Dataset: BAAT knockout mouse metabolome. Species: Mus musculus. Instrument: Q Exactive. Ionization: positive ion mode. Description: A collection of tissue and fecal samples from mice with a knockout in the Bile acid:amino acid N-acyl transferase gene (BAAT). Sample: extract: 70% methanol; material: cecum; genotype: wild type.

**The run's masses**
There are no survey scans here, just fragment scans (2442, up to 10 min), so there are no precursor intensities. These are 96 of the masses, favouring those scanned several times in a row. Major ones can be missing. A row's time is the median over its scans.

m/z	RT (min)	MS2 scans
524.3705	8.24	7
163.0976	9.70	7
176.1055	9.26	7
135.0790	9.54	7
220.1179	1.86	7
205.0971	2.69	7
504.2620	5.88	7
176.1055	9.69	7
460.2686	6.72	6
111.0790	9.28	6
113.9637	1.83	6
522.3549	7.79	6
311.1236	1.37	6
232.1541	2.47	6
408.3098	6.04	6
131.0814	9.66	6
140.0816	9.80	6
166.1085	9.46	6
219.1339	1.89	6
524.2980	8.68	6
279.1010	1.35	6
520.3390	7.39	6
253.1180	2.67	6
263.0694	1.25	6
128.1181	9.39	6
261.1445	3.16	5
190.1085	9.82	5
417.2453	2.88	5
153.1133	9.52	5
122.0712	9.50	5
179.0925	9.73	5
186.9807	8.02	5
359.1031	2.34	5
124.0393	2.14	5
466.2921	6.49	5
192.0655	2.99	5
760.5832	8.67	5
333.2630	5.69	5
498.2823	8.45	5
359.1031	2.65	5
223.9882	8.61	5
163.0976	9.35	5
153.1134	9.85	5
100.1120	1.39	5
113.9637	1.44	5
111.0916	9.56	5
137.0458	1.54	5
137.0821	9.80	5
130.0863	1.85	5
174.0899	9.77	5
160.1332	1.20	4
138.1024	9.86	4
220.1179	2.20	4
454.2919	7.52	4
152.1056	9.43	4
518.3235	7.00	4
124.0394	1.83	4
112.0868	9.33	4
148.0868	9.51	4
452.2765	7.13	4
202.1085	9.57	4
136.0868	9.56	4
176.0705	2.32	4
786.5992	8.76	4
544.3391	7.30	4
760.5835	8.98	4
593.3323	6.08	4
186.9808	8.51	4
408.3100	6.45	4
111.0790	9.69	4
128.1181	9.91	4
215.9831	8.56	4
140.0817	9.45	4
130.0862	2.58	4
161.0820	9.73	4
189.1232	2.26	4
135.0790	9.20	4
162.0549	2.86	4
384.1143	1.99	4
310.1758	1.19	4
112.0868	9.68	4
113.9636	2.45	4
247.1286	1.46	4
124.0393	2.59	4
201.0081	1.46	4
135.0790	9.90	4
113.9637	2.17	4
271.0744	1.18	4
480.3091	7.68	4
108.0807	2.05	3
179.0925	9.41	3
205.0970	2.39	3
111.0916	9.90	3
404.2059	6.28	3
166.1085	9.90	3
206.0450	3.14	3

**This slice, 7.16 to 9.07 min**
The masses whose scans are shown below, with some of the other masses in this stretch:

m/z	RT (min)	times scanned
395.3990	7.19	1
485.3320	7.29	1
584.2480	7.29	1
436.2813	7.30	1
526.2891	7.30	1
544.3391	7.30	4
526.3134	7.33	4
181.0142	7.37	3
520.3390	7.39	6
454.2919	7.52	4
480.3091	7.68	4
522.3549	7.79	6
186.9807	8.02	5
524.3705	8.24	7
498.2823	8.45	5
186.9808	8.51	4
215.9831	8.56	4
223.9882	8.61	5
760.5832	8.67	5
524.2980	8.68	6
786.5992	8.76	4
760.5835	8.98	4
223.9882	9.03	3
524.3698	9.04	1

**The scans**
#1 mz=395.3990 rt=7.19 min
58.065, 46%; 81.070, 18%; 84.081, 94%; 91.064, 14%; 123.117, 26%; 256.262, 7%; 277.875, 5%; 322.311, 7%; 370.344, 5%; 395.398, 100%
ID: Likely N-(2,2,6,6-tetramethylpiperidin-4-yl)hexadecanamide, CCCCCCCCCCCCCCCC(=O)NC1CC(C)(C)NC(C)(C)C1 or a close isomer (C25H50N2O, [M+H]+). Likely class: Fatty Acyls.
Annotated peaks: 395.398 = C25H51N2O+ (precursor); 322.311 = C21H40NO+; 256.262 = C16H34NO+; 123.117 = C9H15+; 84.081 = C5H10N+; 81.070 = C6H9+; 58.065 = C3H8N+

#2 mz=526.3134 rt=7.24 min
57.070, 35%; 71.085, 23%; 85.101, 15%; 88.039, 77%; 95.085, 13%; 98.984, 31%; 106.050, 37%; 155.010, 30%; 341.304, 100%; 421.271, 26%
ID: Tentatively the lipid LPS 18:0 (C24H48NO9P, [M+H]+).
Annotated peaks: 421.271 = C21H42O6P+; 341.304 = C21H41O3+; 155.010 = C3H8O5P+; 106.050 = C3H8NO3+; 98.984 = H4O4P+; 95.085 = C7H11+; 88.039 = C3H6NO2+; 85.101 = C6H13+; 71.085 = C5H11+; 57.070 = C4H9+

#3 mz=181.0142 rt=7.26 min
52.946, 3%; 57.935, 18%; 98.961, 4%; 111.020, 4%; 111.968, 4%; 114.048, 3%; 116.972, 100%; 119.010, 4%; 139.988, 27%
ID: Likely inorganic or metal-containing ion.

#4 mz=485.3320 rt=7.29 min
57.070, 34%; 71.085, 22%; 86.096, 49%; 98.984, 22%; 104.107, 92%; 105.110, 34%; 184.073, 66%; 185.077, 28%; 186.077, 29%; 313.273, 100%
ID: By mass alone: 104.107 C5H14NO+, 86.096 C5H12N+, 71.085 C5H11+, 57.070 C4H9+. Formula: undetermined. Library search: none.

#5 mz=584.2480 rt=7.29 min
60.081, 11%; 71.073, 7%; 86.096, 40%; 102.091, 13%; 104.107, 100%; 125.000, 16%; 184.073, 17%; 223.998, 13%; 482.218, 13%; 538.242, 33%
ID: Losses from the precursor: CH2O2 to 538.242. By mass alone: 104.107 C5H14NO+, 102.091 C5H12NO+, 86.096 C5H12N+, 60.081 C3H10N+. Tentative formulas, best first: C29H39NNaO10+, score 0.10. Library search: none.

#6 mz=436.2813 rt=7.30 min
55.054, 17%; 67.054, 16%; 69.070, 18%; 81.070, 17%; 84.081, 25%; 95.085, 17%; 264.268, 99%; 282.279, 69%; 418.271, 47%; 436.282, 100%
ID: Probably LPE O-16:2, C21H42NO6P, as [M+H]+.
Annotated peaks: 436.282 = C21H43NO6P+ (precursor); 418.271 = C21H41NO5P+; 282.279 = C18H36NO+; 264.268 = C18H34N+; 95.085 = C7H11+; 84.081 = C5H10N+; 81.070 = C6H9+; 69.070 = C5H9+; 67.054 = C5H7+; 55.054 = C4H7+

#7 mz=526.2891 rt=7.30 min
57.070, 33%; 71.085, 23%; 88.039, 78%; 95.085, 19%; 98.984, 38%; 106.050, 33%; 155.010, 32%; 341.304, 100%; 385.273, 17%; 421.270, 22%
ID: By mass alone: 106.050 C3H8NO3+, 95.085 C7H11+, 88.039 C3H6NO2+, 71.085 C5H11+, 57.070 C4H9+. Formula: undetermined. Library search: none.

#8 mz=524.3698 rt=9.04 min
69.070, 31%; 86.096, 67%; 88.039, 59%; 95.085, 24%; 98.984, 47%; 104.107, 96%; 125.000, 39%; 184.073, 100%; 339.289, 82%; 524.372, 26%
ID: Composition C26H55NO7P+; not identified further. Likely class: Glycerophospholipids.
Annotated peaks: 524.372 = C26H55NO7P+ (precursor); 339.289 = C21H39O3+; 184.073 = C5H15NO4P+; 125.000 = C2H6O4P+; 104.107 = C5H14NO+; 98.984 = H4O4P+; 95.085 = C7H11+; 88.039 = C3H6NO2+; 86.096 = C5H12N+; 69.070 = C5H9+

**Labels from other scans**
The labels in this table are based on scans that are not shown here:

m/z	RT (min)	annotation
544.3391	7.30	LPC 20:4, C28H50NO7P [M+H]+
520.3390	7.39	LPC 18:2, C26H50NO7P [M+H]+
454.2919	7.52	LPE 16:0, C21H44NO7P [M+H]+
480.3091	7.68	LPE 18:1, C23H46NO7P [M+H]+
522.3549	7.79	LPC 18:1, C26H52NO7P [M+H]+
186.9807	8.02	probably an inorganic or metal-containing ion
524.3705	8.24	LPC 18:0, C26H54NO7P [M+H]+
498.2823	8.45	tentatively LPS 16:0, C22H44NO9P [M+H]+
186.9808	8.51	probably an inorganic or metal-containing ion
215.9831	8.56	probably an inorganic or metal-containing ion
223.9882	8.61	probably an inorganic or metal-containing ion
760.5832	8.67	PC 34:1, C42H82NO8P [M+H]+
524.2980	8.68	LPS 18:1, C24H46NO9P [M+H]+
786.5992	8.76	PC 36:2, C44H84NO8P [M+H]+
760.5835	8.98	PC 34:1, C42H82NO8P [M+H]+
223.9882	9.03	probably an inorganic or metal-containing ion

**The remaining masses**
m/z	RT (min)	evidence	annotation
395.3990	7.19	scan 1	likely N-(2,2,6,6-tetramethylpiperidin-4-yl)hexadecanamide or an isomer, C25H50N2O [M+H]+, usually a lab contaminant
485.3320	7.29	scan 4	not assigned
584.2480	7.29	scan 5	not assigned
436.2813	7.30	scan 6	likely LPE O-16:2, C21H42NO6P [M+H]+
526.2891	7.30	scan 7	not assigned
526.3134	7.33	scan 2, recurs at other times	tentatively LPS 18:0, C24H48NO9P [M+H]+ (perhaps background, or a peak's tail)
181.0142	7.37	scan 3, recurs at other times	probably an inorganic or metal-containing ion (perhaps background, or a peak's tail)
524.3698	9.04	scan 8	C26H55NO7P+